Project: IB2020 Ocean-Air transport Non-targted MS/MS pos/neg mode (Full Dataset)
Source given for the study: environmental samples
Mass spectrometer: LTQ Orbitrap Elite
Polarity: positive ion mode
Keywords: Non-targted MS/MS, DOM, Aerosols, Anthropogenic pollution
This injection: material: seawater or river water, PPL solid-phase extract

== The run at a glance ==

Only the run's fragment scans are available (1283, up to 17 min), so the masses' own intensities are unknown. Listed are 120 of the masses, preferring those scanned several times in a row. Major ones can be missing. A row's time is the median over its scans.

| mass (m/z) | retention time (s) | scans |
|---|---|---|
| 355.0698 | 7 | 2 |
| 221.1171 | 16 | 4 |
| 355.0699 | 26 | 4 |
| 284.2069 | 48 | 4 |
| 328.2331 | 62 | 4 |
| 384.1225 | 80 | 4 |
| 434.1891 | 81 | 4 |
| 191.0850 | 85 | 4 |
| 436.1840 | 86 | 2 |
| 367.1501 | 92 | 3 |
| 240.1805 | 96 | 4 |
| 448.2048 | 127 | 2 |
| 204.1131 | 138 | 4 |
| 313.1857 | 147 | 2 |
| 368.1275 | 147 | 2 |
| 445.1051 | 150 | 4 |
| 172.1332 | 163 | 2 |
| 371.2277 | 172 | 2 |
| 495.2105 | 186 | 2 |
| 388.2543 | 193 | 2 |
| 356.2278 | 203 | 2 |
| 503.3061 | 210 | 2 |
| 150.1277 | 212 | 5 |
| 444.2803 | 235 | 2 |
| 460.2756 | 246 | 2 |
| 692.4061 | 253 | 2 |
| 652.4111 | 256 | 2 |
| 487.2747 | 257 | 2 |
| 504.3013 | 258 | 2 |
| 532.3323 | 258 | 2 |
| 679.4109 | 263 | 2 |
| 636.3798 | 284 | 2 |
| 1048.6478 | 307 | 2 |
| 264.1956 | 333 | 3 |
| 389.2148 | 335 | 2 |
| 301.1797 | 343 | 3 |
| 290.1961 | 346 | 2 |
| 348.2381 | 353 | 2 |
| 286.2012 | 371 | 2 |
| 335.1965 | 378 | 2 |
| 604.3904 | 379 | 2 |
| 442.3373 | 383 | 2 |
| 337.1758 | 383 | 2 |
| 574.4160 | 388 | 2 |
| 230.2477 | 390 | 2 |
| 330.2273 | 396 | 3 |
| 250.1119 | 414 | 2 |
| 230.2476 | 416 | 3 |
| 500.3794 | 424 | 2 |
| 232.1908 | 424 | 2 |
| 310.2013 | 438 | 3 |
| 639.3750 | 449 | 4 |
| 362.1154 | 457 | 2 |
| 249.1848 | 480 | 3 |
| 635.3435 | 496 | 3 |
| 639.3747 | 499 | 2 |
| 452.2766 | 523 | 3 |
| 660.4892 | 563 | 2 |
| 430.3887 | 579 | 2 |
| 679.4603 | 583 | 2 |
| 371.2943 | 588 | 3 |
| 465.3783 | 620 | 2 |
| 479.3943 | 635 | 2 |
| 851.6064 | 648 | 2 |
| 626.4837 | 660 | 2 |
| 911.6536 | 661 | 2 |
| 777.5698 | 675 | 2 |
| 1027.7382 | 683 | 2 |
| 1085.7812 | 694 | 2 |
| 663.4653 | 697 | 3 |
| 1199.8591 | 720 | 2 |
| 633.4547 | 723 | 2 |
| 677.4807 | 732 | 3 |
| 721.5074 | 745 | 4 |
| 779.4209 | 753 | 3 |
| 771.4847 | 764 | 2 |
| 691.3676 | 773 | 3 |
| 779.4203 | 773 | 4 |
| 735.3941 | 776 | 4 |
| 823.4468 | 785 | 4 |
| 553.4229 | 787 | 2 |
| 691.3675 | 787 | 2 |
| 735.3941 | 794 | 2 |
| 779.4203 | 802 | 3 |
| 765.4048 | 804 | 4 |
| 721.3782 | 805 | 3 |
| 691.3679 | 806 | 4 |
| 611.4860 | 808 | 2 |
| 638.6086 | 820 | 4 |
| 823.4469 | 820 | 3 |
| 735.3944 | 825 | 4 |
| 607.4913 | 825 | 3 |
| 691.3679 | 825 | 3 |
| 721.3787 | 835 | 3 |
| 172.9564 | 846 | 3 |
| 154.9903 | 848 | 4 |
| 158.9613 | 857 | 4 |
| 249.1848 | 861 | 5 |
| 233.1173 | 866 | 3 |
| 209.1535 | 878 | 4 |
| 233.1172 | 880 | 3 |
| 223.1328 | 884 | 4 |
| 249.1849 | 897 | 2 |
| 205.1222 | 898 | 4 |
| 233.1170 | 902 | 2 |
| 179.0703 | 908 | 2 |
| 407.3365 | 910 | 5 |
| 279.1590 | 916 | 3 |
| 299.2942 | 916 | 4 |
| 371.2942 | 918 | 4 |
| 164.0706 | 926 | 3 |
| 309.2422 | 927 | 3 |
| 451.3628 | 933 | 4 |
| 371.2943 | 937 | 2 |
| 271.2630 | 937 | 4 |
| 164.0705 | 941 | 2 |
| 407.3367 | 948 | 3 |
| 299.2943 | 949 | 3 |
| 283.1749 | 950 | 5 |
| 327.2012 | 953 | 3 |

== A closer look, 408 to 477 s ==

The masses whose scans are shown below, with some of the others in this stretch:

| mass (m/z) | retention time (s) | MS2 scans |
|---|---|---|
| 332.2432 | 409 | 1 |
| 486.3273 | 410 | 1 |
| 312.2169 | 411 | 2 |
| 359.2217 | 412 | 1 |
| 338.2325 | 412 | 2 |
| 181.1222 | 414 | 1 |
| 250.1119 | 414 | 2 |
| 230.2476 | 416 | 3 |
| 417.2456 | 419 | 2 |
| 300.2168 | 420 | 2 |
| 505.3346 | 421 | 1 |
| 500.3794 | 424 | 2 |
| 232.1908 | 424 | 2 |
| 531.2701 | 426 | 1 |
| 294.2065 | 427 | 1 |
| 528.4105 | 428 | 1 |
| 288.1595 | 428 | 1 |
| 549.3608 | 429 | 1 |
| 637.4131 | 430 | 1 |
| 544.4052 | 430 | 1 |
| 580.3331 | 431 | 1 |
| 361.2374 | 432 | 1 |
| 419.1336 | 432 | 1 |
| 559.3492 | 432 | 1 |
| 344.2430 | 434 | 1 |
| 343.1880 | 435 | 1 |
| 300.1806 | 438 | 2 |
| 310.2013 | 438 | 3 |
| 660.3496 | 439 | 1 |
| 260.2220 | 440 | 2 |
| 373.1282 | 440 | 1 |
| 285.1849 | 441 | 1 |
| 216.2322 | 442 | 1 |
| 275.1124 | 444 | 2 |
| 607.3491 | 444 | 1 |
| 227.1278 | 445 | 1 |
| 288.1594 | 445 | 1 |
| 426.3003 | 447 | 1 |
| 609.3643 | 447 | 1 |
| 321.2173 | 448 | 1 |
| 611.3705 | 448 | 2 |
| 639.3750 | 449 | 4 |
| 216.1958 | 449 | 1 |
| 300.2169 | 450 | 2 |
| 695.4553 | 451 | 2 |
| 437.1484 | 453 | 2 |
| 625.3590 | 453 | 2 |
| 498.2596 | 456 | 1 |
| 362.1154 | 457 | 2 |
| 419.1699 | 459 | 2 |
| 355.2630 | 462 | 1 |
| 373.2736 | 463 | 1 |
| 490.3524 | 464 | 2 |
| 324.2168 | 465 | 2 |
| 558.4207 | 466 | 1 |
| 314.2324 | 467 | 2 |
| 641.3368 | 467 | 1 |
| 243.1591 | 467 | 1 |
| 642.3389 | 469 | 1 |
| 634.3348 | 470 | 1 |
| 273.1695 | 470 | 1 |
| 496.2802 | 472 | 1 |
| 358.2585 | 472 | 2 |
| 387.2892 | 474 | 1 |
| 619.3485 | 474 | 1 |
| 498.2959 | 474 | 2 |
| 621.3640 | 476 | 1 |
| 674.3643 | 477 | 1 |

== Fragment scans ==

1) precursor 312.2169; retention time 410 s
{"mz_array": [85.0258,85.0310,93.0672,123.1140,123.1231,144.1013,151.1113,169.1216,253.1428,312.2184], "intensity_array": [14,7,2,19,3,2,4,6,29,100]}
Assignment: Mass differences fit C3H9N to 253.1428. Low-mass fragments fit 169.1216 C10H17O2+, 151.1113 C10H15O+, 144.1013 C7H14NO2+. Formula: undetermined. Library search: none.

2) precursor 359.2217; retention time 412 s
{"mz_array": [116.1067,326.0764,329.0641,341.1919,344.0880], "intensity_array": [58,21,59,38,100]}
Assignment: The ion is C22H31O4+. A better scan would help confirm this.

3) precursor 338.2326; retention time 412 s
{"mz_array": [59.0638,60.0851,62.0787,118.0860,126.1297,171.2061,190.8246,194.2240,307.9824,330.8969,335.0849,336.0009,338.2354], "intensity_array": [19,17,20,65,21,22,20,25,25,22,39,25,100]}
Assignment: Best ion formula, uncertain: C19H32NO4+.

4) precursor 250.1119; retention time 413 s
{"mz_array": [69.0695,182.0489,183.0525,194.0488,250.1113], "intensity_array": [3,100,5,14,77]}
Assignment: [M+H]+ of C11H15N5S; best candidate, uncertain: N-(3-methylbut-2-enyl)-2-methylsulfanyl-7H-purin-6-amine, CSc1nc(NCC=C(C)C)c2[nH]cnc2n1. Confidence 0.62.
Peaks:
  182.0489: C6H8N5S+ (C5H8 lost)
  194.0488: C7H8N5S+ (C4H8 lost)
  250.1113: precursor
Candidates for C11H15N5S [M+H]+, with the chance of each:
  N-(3-methylbut-2-enyl)-2-methylsulfanyl-7H-purin-6-amine, CSc1nc(NCC=C(C)C)c2[nH]cnc2n1: 62%
  something else: 38%

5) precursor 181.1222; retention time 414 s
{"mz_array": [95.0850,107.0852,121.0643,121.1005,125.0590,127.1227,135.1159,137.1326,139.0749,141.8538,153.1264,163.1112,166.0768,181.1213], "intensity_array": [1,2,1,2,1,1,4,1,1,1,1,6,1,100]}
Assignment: [M+H]+ of C11H16O2, probably Dihydroactinidiolide, CC1(C)CCCC2(C)OC(=O)C=C12. Confidence 0.81. Class: Benzofurans.
Peaks:
  95.0850: C7H11+ (C4H6O2 lost)
  107.0852: C8H11+ (C3H6O2 lost)
  121.0643: C8H9O+ (C3H8O lost)
  121.1005: C9H13+ (C2H4O2 lost)
  125.0590: C7H9O2+ (C4H8 lost)
  135.1159: C10H15+ (CH2O2 lost)
  137.1326: C10H17+ (CO2 lost)
  139.0749: C8H11O2+ (C3H6 lost)
  153.1264: C10H17O+ (CO lost)
  163.1112: C11H15O+ (H2O lost)
  181.1213: precursor
Candidates for C11H16O2 [M+H]+, with the chance of each:
  Dihydroactinidiolide, CC1(C)CCCC2(C)OC(=O)C=C12: 81%
  something else: 19%

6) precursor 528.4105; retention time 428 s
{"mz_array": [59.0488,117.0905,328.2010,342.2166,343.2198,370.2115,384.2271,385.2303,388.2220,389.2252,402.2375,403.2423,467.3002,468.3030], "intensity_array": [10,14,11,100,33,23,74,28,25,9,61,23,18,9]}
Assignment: Ion C26H58NO9+, likely [M+NH4]+ of C26H54O9; structure open. Some main peaks are unassigned, so the spectrum may be mixed.

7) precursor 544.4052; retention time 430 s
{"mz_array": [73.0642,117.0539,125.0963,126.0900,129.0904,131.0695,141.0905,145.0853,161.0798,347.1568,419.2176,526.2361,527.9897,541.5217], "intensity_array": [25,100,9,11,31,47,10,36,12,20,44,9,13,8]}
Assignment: Best ion formula, uncertain: C26H58NO10+. A better scan would help confirm this. Confidence 0.73.
Peaks:
  73.0642: C4H9O+
  117.0539: C5H9O3+
  125.0963: C8H13O+
  129.0904: C7H13O2+
  131.0695: C6H11O3+
  141.0905: C8H13O2+
  145.0853: C7H13O3+
  161.0798: C7H13O4+

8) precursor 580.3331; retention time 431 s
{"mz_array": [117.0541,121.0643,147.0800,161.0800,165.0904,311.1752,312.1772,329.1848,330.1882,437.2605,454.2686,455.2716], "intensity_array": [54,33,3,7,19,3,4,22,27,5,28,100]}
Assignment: Best ion formula, uncertain: C27H50NO12+. Confidence 0.79.
Peaks:
  117.0541: C5H9O3+
  121.0643: C8H9O+
  161.0800: C7H13O4+
  165.0904: C10H13O2+
Candidates for C27H46O12 [M+NH4]+, with the chance of each:
  O=C(O)CCOCCOCCOCCOCCOCCOCCOCCOCCOCCOc1ccccc1: 11%
  COC(=O)COCCOCCOCCOCCOCCOCCOCCOCCOCCOc1ccccc1: 6%
  something else: 83%

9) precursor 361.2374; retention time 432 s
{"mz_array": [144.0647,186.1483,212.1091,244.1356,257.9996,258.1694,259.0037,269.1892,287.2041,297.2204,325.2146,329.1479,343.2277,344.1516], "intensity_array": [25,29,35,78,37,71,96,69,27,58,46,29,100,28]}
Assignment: Ion C22H33O4+, likely [M+H]+ of C22H32O4; structure open.

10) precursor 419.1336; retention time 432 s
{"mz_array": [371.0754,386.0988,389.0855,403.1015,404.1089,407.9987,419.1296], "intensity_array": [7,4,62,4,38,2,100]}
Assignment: [M+H]+ of C21H22O9; a weak lead is 7-Hydroxy-3,3',4',5,6,8-hexamethoxyflavone, COc1ccc(-c2oc3c(OC)c(O)c(OC)c(OC)c3c(=O)c2OC)cc1OC or something close to it. Confidence 0.52. Class: Flavonoids.
Peaks:
  371.0754: C19H15O8+
  389.0855: C19H17O9+ (C2H6 lost)
  403.1015: C20H19O9+ (CH4 lost)
  404.1089: C20H20O9+•
  419.1296: precursor

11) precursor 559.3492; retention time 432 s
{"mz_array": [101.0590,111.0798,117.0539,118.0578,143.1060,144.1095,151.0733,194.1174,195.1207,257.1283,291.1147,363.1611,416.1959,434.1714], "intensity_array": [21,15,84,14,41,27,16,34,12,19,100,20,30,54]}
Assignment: Low-mass fragments fit 143.1060 C8H15O2+, 117.0539 C5H9O3+, 111.0798 C7H11O+, 101.0590 C5H9O2+. Formula: undetermined. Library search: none.

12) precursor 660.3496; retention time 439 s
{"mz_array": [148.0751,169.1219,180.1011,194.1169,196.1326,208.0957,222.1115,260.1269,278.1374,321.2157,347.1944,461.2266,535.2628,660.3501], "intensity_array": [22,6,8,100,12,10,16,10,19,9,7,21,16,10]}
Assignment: Low-mass fragments fit 169.1219 C10H17O2+. Candidate ion formulas, none certain: C34H50N3O10+ 0.09. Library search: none.

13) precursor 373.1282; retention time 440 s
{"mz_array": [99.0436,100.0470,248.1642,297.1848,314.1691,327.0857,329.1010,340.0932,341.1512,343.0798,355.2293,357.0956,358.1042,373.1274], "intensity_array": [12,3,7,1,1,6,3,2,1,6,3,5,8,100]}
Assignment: Ion C20H21O7+, likely [M+H]+ of C20H20O7; structure open. Confidence 0.88. Class: Flavonoids.
Peaks:
  99.0436: C5H7O2+
  327.0857: C18H15O6+ (C2H6O lost)
  329.1010: C18H17O6+ (C2H4O lost)
  340.0932: C19H16O6+•
  343.0798: C18H15O7+ (C2H6 lost)
  357.0956: C19H17O7+ (CH4 lost)
  358.1042: C19H18O7+•
  373.1274: precursor
Candidates for C20H20O7 [M+H]+, with the chance of each:
  Sinensetin, COc1ccc(-c2cc(=O)c3c(OC)c(OC)c(OC)cc3o2)cc1OC: 11%
  6,7,2',3',4'-Pentamethoxyisoflavone, COc1cc2occ(-c3ccc(OC)c(OC)c3OC)c(=O)c2cc1OC: 6%
  Quercetin Pentamethyl Ether, COc1cc(OC)c2c(=O)c(OC)c(-c3ccc(OC)c(OC)c3)oc2c1: 6%
  something else: 77%

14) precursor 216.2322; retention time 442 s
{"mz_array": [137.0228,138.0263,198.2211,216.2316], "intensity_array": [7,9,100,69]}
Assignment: Tentatively the lipid SPB 13:0;O (C13H29NO, [M+H]+). Confidence 0.58.
Peaks:
  198.2211: C13H28N+ (H2O lost)
  216.2316: precursor

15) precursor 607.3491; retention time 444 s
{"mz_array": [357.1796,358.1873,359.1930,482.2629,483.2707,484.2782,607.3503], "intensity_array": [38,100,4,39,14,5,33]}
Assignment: Best ion formula, uncertain: C34H47N4O6+. Confidence 0.69.
Peaks:
  357.1796: C20H25N2O4+
  358.1873: C20H26N2O4+•
  482.2629: C27H36N3O5+
  484.2782: C27H38N3O5+
  607.3503: precursor
Candidates for C34H46N4O6 [M+H]+, with the chance of each:
  CCC1=C(C)C(Cc2[nH]c(C=C3N=C(CC4NC(=O)C(C)C4CC)C(C)=C3CCC(=O)O)c(CCC(=O)OC)c2C)NC1=O (in silico): 14%
  CCC1=C(C)C(Cc2[nH]c(C=C3N=C(CC4NC(=O)C(C)C4CC)C(C)=C3CCC(=O)OC)c(CCC(=O)O)c2C)NC1=O (in silico): 3%
  something else: 83%

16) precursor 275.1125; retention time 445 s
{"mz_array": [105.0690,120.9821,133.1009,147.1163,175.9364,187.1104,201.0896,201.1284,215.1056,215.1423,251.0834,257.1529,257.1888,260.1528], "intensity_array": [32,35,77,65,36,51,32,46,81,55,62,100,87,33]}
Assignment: Low-mass fragments fit 105.0690 C8H9+. Formula: undetermined. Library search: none.

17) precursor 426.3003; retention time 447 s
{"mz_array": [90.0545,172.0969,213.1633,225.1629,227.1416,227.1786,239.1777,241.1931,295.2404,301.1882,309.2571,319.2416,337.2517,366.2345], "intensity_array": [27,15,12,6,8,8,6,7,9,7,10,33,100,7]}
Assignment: Candidate ion formulas, none certain: C27H40NO3+ 0.82. If right, neutral C27H39NO3, [M+H]+. If C27H40NO3+: assigned product ions: 337.2517 C24H33O+, 319.2416 C24H31+, 309.2571 C23H33+, 295.2404 C22H31+, 241.1931 C18H25+, 239.1777 C18H23+, 227.1786 C17H23+, 227.1416 C16H19O+, 225.1629 C17H21+, 213.1633 C16H21+, 172.0969 C8H14NO3+, 90.0545 C3H8NO2+. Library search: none.

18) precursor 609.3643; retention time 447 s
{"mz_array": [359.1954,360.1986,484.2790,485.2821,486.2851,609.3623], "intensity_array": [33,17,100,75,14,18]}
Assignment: Best ion formula, uncertain: C34H49N4O6+. Confidence 0.66. Class: Tetrapyrroles and derivatives.
Peaks:
  359.1954: C20H27N2O4+
  360.1986: C15H28N4O6+•
  484.2790: C27H38N3O5+
  609.3623: precursor

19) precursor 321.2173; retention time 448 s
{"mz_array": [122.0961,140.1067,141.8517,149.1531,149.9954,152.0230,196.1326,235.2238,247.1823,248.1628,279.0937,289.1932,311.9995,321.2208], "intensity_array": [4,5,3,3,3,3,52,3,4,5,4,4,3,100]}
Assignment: Low-mass fragments fit 140.1067 C8H14NO+, 122.0961 C8H12N+. Candidate ion formulas, none certain: C18H29N2O3+ 0.38. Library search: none.

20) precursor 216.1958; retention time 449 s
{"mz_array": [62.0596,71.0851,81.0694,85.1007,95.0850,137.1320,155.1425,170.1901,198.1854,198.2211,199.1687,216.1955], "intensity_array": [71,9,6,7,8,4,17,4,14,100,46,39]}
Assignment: Ion C12H26NO2+, likely [M+H]+ of C12H25NO2; structure open. Confidence 0.95.
Peaks:
  62.0596: C2H8NO+
  71.0851: C5H11+
  81.0694: C6H9+
  85.1007: C6H13+
  95.0850: C7H11+
  137.1320: C10H17+
  155.1425: C10H19O+ (C2H7NO lost)
  170.1901: C11H24N+ (CH2O2 lost)
  199.1687: C12H23O2+ (NH3 lost)
  216.1955: precursor
Candidates for C12H25NO2 [M+H]+, with the chance of each:
  NAE 10:0, CCCCCCCCCC(=O)NCCO: 44%
  2-aminoethyl decanoate, CCCCCCCCCC(=O)OCCN: 8%
  something else: 48%

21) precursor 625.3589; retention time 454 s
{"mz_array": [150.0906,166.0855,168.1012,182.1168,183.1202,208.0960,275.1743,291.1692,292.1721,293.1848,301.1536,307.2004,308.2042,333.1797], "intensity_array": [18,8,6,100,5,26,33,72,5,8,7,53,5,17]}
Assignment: Best ion formula, uncertain: C34H49N4O7+. Confidence 0.69.
Peaks:
  150.0906: C9H12NO+
  166.0855: C9H12NO2+
  168.1012: C9H14NO2+
  182.1168: C10H16NO2+
  208.0960: C11H14NO3+
  275.1743: C16H23N2O2+
  291.1692: C16H23N2O3+
  293.1848: C16H25N2O3+
  301.1536: C17H21N2O3+
  307.2004: C17H27N2O3+
  333.1797: C18H25N2O4+

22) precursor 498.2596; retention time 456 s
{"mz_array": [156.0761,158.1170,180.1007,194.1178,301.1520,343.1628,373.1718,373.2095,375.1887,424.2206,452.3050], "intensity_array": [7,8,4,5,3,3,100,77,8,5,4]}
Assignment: Best ion formula, uncertain: C27H36N3O6+.

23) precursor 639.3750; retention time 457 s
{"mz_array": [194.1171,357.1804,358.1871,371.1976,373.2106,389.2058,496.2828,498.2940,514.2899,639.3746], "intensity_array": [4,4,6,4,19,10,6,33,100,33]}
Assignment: Ion C35H51N4O7+, likely [M+H]+ of C35H50N4O7; structure open. Confidence 0.78. Class: Tetrapyrroles and derivatives. A better scan would help confirm this.
Peaks:
  194.1171: C11H16NO2+
  357.1804: C20H25N2O4+
  373.2106: C21H29N2O4+
  389.2058: C21H29N2O5+
  496.2828: C33H38NO3+
  498.2940: C28H40N3O5+
  514.2899: C28H40N3O6+
  639.3746: precursor

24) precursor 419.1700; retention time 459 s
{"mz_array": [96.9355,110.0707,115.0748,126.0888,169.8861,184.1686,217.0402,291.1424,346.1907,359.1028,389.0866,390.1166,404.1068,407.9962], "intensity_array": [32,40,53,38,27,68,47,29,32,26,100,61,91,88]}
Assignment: The ion is C22H27O8+. A better scan would help confirm this.

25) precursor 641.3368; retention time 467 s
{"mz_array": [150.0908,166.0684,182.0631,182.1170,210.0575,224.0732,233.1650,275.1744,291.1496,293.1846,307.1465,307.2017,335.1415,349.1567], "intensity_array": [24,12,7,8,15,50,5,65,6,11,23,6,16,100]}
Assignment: Best ion formula, uncertain: C34H49N4O6S+. Confidence 0.66.
Peaks:
  150.0908: C9H12NO+
  166.0684: C9H12NS+
  182.0631: C9H12NOS+
  182.1170: C10H16NO2+
  210.0575: C10H12NO2S+
  224.0732: C11H14NO2S+
  275.1744: C16H23N2O2+
  293.1846: C16H25N2O3+

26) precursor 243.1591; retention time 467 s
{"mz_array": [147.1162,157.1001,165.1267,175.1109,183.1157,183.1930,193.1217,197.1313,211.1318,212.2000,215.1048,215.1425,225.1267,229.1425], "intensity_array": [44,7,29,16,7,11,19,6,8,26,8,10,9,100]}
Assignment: Best ion formula, uncertain: C13H23O4+. Confidence 0.63.
Peaks:
  147.1162: C11H15+
  157.1001: C12H13+
  165.1267: C11H17O+ (C2H6O3 lost)
  175.1109: C12H15O+
  193.1217: C12H17O2+
  211.1318: C12H19O3+ (CH4O lost)
  229.1425: C12H21O4+ (CH2 lost)

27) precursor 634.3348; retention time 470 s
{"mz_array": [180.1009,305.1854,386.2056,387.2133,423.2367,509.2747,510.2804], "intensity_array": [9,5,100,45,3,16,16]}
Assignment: Candidate ion formulas, none certain: C35H49NNaO8+ 0.30. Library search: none.

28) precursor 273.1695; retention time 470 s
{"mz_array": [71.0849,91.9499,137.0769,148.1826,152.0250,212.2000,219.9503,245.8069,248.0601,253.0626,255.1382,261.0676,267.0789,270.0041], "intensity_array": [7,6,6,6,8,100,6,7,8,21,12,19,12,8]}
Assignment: The ion is C14H25O5+. This ion alone may not settle the call.

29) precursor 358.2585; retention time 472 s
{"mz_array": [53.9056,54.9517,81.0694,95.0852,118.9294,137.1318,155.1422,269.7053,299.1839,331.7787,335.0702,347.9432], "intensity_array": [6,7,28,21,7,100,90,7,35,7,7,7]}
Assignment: Mass differences fit C3H9N to 299.1839. Candidate ion formulas, none certain: C19H36NO5+ 0.77. If right, neutral C19H35NO5, [M+H]+. If C19H36NO5+: fragments: 299.1839 C16H27O5+, 155.1422 C10H19O+, 137.1318 C10H17+, 95.0852 C7H11+, 81.0694 C6H9+. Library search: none.

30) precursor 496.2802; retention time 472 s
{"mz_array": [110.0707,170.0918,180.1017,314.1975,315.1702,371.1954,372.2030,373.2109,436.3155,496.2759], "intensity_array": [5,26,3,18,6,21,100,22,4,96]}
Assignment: Low-mass fragments fit 170.0918 C7H12N3O2+, 110.0707 C5H8N3+. Formula: undetermined. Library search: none.

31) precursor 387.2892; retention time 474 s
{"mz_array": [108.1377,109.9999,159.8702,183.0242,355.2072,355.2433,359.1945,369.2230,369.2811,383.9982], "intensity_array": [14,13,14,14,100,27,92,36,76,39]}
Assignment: The ion is C25H39O3+. A better scan would help confirm this.

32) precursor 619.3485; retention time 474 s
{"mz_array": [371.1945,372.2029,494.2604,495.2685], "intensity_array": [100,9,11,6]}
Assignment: Best ion formula, uncertain: C35H47N4O6+. This ion alone may not settle the call. Confidence 0.58.
Peaks:
  371.1945: C21H27N2O4+

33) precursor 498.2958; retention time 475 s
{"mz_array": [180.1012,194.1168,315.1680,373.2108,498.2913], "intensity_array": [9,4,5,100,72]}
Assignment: Best ion formula, uncertain: C28H40N3O5+. Confidence 0.57.
Peaks:
  180.1012: C10H14NO2+
  194.1168: C11H16NO2+
  315.1680: C18H23N2O3+
  373.2108: C21H29N2O4+
  498.2913: precursor

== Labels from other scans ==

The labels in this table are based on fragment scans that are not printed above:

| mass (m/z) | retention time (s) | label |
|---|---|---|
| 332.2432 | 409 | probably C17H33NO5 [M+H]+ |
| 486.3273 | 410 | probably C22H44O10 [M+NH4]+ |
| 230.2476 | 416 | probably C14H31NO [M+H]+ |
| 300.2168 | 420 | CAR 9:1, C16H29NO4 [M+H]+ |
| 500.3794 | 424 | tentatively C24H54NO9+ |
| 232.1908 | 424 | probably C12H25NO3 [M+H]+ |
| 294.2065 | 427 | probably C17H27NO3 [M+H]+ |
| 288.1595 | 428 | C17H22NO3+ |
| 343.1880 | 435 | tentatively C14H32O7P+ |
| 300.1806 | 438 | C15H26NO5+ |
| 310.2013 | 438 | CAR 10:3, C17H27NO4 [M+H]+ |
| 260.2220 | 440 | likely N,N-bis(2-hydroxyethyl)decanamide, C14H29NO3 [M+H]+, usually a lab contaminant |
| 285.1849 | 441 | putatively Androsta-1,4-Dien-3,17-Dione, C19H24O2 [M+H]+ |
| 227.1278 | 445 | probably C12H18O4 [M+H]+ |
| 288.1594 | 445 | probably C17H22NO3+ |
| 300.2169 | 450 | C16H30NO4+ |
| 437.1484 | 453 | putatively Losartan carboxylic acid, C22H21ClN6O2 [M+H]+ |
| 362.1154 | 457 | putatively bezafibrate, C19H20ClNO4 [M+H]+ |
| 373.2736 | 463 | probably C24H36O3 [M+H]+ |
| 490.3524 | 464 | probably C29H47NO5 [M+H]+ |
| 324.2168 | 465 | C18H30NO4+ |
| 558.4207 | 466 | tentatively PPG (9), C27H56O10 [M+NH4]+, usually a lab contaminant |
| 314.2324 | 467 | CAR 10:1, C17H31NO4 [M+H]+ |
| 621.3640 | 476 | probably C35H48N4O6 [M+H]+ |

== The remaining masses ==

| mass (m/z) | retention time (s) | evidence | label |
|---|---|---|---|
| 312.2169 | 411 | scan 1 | unlabelled |
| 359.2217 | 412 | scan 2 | probably C22H31O4+ |
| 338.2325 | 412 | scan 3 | tentatively C19H32NO4+ |
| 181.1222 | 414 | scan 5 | likely Dihydroactinidiolide, C11H16O2 [M+H]+ |
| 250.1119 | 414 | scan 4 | tentatively N-(3-methylbut-2-enyl)-2-methylsulfanyl-7H-purin-6-amine, C11H15N5S [M+H]+ |
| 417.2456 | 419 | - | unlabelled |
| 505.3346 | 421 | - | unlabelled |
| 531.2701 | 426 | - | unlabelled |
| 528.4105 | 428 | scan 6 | probably C26H54O9 [M+NH4]+ (the spectrum may be mixed) |
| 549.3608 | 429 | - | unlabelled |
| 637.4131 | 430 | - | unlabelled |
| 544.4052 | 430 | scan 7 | tentatively C26H58NO10+ |
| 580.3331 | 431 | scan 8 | tentatively C27H50NO12+ |
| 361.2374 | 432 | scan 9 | probably C22H32O4 [M+H]+ |
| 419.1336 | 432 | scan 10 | tentatively 7-Hydroxy-3,3',4',5,6,8-hexamethoxyflavone or an isomer, C21H22O9 [M+H]+ |
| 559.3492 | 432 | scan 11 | unlabelled |
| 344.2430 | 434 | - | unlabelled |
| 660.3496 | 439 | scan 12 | unlabelled |
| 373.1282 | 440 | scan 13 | probably C20H20O7 [M+H]+ |
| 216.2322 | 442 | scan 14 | tentatively SPB 13:0;O, C13H29NO [M+H]+ |
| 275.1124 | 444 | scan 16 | unlabelled |
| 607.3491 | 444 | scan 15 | tentatively C34H47N4O6+ |
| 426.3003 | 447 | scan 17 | unlabelled |
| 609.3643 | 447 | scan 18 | tentatively C34H49N4O6+ |
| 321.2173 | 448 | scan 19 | unlabelled |
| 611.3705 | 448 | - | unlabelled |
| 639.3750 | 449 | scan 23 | probably C35H50N4O7 [M+H]+ |
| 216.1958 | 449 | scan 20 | probably C12H25NO2 [M+H]+ |
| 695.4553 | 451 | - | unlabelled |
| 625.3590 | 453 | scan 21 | tentatively C34H49N4O7+ |
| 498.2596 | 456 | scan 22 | tentatively C27H36N3O6+ |
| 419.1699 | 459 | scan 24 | probably C22H27O8+ |
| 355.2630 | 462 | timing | probably [M+H-H2O]+ of the molecule that gives 373.2736 (C24H36O3) |
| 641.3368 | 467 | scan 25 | tentatively C34H49N4O6S+ |
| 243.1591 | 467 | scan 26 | tentatively C13H23O4+ |
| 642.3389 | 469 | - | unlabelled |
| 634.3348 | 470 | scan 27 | unlabelled |
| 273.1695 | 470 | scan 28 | probably C14H25O5+ |
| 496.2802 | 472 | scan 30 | unlabelled |
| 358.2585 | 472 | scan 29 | unlabelled |
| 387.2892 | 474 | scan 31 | probably C25H39O3+ |
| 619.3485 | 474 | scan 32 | tentatively C35H47N4O6+ |
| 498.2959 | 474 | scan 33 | tentatively C28H40N3O5+ |
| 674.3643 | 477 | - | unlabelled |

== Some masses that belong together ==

- At 463 s, 2 masses probably come from one molecule, C24H36O3: 373.2736 [M+H]+ and 355.2630 [M+H-H2O]+.